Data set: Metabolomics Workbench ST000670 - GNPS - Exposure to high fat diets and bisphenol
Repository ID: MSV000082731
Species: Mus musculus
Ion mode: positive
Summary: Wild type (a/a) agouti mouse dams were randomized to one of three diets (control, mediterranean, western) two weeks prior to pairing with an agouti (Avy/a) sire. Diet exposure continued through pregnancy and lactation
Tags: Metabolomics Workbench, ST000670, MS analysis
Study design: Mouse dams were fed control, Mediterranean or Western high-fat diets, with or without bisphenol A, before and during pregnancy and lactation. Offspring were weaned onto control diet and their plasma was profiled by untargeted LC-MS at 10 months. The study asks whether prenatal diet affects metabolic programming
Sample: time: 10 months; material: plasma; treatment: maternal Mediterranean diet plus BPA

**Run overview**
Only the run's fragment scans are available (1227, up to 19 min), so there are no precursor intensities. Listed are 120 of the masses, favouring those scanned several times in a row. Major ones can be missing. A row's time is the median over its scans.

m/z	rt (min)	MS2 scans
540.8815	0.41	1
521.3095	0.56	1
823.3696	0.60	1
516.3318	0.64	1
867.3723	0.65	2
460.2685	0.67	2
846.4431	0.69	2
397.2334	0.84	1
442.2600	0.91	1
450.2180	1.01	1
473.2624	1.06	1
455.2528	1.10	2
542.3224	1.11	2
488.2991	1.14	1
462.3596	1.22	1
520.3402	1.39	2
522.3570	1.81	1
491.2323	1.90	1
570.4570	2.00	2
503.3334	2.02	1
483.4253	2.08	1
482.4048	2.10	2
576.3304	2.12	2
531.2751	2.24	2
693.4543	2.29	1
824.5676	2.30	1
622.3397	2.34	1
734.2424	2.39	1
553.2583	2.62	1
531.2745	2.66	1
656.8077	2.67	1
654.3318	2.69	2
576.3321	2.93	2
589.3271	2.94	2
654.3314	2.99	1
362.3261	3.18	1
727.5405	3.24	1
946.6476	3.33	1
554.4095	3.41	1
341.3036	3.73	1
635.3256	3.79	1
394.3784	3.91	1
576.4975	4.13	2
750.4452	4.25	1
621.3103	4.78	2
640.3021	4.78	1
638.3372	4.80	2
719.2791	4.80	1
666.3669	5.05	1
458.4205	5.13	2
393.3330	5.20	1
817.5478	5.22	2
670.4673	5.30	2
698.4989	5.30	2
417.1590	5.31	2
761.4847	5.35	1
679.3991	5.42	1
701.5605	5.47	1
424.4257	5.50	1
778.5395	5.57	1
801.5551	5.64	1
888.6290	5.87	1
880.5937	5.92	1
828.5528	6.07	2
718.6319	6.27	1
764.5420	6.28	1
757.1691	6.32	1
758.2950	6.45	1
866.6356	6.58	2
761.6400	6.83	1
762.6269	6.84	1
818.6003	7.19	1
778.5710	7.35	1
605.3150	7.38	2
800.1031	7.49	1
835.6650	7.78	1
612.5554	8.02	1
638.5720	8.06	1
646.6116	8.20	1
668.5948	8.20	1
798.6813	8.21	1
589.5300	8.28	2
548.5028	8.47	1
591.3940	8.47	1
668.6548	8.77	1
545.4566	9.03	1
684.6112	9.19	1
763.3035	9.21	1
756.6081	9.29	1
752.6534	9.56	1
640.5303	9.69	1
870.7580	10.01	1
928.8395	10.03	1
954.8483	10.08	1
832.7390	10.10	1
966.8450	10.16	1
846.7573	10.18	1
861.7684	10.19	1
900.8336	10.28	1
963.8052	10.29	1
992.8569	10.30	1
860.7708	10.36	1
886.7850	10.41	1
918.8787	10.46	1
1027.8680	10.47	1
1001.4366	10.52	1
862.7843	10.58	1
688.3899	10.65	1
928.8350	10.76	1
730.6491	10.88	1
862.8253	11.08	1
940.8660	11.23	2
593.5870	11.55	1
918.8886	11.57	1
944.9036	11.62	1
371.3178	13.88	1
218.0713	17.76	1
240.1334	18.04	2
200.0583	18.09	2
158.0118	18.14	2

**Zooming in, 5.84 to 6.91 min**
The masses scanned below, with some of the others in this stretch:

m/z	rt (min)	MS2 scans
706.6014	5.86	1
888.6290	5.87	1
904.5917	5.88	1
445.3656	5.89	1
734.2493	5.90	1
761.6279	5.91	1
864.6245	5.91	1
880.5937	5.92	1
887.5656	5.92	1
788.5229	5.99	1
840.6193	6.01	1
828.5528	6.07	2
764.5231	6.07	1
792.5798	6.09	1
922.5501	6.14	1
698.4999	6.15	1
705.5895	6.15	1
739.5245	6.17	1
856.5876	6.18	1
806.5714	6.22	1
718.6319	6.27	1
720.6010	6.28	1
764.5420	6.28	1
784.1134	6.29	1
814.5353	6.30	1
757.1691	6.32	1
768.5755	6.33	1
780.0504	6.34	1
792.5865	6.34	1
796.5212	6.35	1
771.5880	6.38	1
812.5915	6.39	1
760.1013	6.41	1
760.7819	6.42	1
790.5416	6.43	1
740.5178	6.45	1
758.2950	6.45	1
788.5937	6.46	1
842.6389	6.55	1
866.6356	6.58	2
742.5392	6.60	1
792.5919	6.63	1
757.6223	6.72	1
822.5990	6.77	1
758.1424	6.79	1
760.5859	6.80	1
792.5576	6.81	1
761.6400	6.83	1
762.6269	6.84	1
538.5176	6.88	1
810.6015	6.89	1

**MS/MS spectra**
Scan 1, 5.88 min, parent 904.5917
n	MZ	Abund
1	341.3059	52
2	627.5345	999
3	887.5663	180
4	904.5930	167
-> [M+NH4]+ of PI 38:4, C47H83O13P (rule-based lipid annotation).
Fragment ions:
- 341.3059 = C21H41O3+
- 627.5345 = C41H71O4+
- 887.5663 = C47H84O13P+
- 904.5930 = C47H87NO13P+ (precursor)

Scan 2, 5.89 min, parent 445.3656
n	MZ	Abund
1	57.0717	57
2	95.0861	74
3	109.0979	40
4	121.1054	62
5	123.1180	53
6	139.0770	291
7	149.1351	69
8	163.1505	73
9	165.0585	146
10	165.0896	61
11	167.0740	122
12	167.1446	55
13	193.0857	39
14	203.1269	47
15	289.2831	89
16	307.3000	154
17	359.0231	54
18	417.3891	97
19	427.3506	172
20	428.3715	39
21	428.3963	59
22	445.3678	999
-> Composition C29H49O3+; not identified further. A better scan would help confirm this.

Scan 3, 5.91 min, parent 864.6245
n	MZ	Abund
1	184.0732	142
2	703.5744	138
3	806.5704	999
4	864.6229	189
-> A weak lead: Hex2Cer 34:1;O2, C46H87NO13, [M+H]+. What was isolated is the M+2 isotope of that ion. Confidence 0.54.

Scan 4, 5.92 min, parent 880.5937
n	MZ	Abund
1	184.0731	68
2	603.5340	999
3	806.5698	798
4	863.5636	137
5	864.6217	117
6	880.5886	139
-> Composition C45H87NO13P+; not identified further. Confidence 0.91. Likely class: Glycerophospholipids. A better scan would help confirm this.
Fragment ions:
- 184.0731 = C5H15NO4P+
- 603.5340 = C39H71O4+
- 863.5636 = C45H84O13P+
- 880.5886 = C45H87NO13P+ (precursor)

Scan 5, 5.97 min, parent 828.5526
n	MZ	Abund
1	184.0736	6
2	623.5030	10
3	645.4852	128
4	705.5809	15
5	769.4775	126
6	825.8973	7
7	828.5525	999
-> Likely formula C46H80NO8P ([M+Na]+, ion C46H80NNaO8P+). Confidence 0.92. Likely class: Glycerophospholipids.
Fragment ions:
- 705.5809 = C45H78NaO4+
- 769.4775 = C43H71NaO8P+
- 828.5525 = C46H80NNaO8P+ (precursor)

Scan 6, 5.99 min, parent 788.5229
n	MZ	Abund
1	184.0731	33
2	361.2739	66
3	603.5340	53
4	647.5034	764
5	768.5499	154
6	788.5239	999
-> phosphatidylethanolamine; PE 40:8; C45H74NO8P; [M+H]+.
Fragment ions:
- 361.2739 = C23H37O3+
- 603.5340 = C39H71O4+
- 647.5034 = C43H67O4+
- 788.5239 = C45H75NO8P+ (precursor)

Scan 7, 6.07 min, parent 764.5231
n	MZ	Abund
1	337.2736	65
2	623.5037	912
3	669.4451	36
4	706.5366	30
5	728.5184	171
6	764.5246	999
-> Lipid: PE 38:6 (C43H74NO8P, [M+H]+).
Fragment ions:
- 337.2736 = C21H37O3+
- 623.5037 = C41H67O4+
- 764.5246 = C43H75NO8P+ (precursor)

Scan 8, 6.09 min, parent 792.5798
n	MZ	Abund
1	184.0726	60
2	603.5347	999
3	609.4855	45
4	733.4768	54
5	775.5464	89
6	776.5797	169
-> Level 3: PG 36:2 | C42H79O10P | [M+NH4]+.
Fragment ions:
- 603.5347 = C39H71O4+
- 775.5464 = C42H80O10P+

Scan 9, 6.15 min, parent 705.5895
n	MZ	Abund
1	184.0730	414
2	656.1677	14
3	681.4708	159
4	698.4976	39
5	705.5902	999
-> SM 34:0;O2, C39H81N2O6P, [M+H]+; sphingomyelin by its class-specific fragments.
Fragment ions:
- 184.0730 = C5H15NO4P+
- 705.5902 = C39H82N2O6P+ (precursor)

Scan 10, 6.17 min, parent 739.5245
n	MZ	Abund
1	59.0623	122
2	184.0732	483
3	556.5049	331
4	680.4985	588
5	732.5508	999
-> Tentative composition C37H76N2O10P+. Confidence 0.51.
Fragment ions:
- 184.0732 = C5H15NO4P+

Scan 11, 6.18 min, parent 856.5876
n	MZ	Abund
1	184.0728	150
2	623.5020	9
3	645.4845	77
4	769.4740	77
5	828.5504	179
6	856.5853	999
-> [M+H]+ of PC 42:9, C50H82NO8P (rule-based lipid annotation).
Fragment ions:
- 184.0728 = C5H15NO4P+
- 828.5504 = C48H79NO8P+
- 856.5853 = C50H83NO8P+ (precursor)

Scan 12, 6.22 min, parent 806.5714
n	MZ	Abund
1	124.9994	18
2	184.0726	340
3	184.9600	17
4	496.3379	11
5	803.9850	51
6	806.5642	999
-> [M+H]+ of PC 38:6, C46H80NO8P (rule-based lipid annotation).
Fragment ions:
- 124.9994 = C2H6O4P+
- 184.0726 = C5H15NO4P+
- 806.5642 = C46H81NO8P+ (precursor)

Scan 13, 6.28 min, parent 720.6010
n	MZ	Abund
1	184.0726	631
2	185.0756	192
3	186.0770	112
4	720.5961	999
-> Candidate ion formulas, none certain: C39H83N3O6P+, score 0.14.

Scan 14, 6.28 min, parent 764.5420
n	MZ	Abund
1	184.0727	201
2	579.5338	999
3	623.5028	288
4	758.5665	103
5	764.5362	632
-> phosphatidylserine; PS 34:0; C40H78NO10P; [M+H]+. Sum composition; the individual chains are not resolved.
Fragment ions:
- 579.5338 = C37H71O4+
- 623.5028 = C34H72O7P+
- 764.5362 = C40H79NO10P+ (precursor)

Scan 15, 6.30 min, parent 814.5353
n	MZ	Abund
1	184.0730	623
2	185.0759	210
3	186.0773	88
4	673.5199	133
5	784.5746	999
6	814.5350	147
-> The ion is best explained as C47H77NO8P+.
Fragment ions:
- 184.0730 = C5H15NO4P+
- 673.5199 = C45H69O4+
- 814.5350 = C47H77NO8P+ (precursor)

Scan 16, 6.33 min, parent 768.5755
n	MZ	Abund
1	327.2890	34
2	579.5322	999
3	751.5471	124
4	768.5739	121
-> [M+NH4]+ of PG 34:0, C40H79O10P (rule-based lipid annotation).
Fragment ions:
- 579.5322 = C37H71O4+
- 751.5471 = C40H80O10P+
- 768.5739 = C40H83NO10P+ (precursor)

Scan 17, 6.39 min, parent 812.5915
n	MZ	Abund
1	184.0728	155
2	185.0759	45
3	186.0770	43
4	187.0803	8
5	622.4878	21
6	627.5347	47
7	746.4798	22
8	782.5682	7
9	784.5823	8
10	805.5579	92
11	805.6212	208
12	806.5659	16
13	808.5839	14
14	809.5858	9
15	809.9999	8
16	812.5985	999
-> Tentative composition C47H84NNaO6P+. This ion alone may not settle the call.

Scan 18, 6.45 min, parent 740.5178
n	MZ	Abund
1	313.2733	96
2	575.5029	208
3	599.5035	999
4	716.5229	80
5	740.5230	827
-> Tentative composition C41H75NO8P+. Confidence 0.82.
Fragment ions:
- 313.2733 = C19H37O3+
- 575.5029 = C37H67O4+
- 599.5035 = C39H67O4+
- 740.5230 = C41H75NO8P+ (precursor)

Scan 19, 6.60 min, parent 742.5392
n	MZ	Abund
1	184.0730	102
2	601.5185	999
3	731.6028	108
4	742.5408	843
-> Composition C41H77NO8P+; not identified further. Confidence 0.94. Likely class: Glycerophospholipids.
Fragment ions:
- 184.0730 = C5H15NO4P+
- 601.5185 = C39H69O4+
- 742.5408 = C41H77NO8P+ (precursor)

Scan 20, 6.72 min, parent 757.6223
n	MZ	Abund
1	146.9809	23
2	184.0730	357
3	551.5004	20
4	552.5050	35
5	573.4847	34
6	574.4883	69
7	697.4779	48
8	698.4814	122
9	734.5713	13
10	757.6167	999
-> [M+H]+ of SM 38:2;O2, C43H85N2O6P. Confidence 0.97.
Fragment ions:
- 184.0730 = C5H15NO4P+
- 757.6167 = C43H86N2O6P+ (precursor)

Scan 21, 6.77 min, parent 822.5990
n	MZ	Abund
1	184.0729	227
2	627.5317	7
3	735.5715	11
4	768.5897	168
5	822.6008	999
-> Tentative composition C47H85NO8P+. Confidence 0.76. Likely class: Glycerophospholipids.
Fragment ions:
- 184.0729 = C5H15NO4P+
- 768.5897 = C44H83NO7P+
- 822.6008 = C47H85NO8P+ (precursor)

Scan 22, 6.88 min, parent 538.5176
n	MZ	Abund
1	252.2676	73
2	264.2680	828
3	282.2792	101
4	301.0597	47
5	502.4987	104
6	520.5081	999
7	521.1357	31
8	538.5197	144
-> Fragments are those of a ceramide. Mass fits Cer 18:1;O2/16:0, C34H67NO3, as [M+H]+.
Fragment ions:
- 252.2676 = C17H34N+
- 264.2680 = C18H34N+
- 282.2792 = C18H36NO+
- 502.4987 = C34H64NO+
- 520.5081 = C34H66NO2+
- 538.5197 = C34H68NO3+ (precursor)

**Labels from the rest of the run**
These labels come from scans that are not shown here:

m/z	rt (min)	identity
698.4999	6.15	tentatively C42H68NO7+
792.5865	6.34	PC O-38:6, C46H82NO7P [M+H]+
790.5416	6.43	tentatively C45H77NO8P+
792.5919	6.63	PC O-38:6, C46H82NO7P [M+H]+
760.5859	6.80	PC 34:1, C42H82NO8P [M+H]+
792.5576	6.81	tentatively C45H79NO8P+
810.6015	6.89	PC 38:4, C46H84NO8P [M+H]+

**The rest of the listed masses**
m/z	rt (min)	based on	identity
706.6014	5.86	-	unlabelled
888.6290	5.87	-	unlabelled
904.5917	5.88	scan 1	PI 38:4, C47H83O13P [M+NH4]+
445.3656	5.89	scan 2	probably C29H49O3+
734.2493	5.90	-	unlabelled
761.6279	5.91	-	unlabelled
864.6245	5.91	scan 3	perhaps an isotope peak of C46H88NO13+
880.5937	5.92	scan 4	probably C45H87NO13P+
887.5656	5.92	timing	probably [M+H]+ of the molecule that gives 904.5917 (PI 38:4)
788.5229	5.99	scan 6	PE 40:8, C45H74NO8P [M+H]+
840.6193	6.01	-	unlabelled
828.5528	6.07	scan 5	probably C46H80NO8P [M+Na]+
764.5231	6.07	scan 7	PE 38:6, C43H74NO8P [M+H]+
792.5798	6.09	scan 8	PG 36:2 or its isomer BMP, C42H79O10P [M+NH4]+
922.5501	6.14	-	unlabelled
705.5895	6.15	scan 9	SM 34:0;O2, C39H81N2O6P [M+H]+
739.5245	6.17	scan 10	tentatively C37H76N2O10P+
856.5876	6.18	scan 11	PC 42:9, C50H82NO8P [M+H]+
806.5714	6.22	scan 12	PC 38:6, C46H80NO8P [M+H]+
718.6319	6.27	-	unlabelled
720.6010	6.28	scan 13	unlabelled
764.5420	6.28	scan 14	PS 34:0, C40H78NO10P [M+H]+
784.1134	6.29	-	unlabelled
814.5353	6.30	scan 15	C47H77NO8P+
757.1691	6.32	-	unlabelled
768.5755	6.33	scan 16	PG 34:0 or its isomer BMP, C40H79O10P [M+NH4]+
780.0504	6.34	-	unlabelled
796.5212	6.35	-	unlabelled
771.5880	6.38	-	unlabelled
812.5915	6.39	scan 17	tentatively C47H84NNaO6P+
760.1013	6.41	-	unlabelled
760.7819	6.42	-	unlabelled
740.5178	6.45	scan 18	tentatively C41H75NO8P+
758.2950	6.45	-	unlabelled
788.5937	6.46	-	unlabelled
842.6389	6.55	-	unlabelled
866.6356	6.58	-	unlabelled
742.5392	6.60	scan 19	C41H77NO8P+
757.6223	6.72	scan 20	SM 38:2;O2, C43H85N2O6P [M+H]+
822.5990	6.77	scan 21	tentatively C47H85NO8P+
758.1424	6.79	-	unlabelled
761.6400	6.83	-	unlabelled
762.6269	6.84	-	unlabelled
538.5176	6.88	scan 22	Cer 18:1;O2/16:0, C34H67NO3 [M+H]+

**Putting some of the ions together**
- At 5.88 min, 2 masses probably come from one molecule, PI 38:4 (C47H83O13P): 904.5917 [M+NH4]+ and 887.5656 [M+H]+.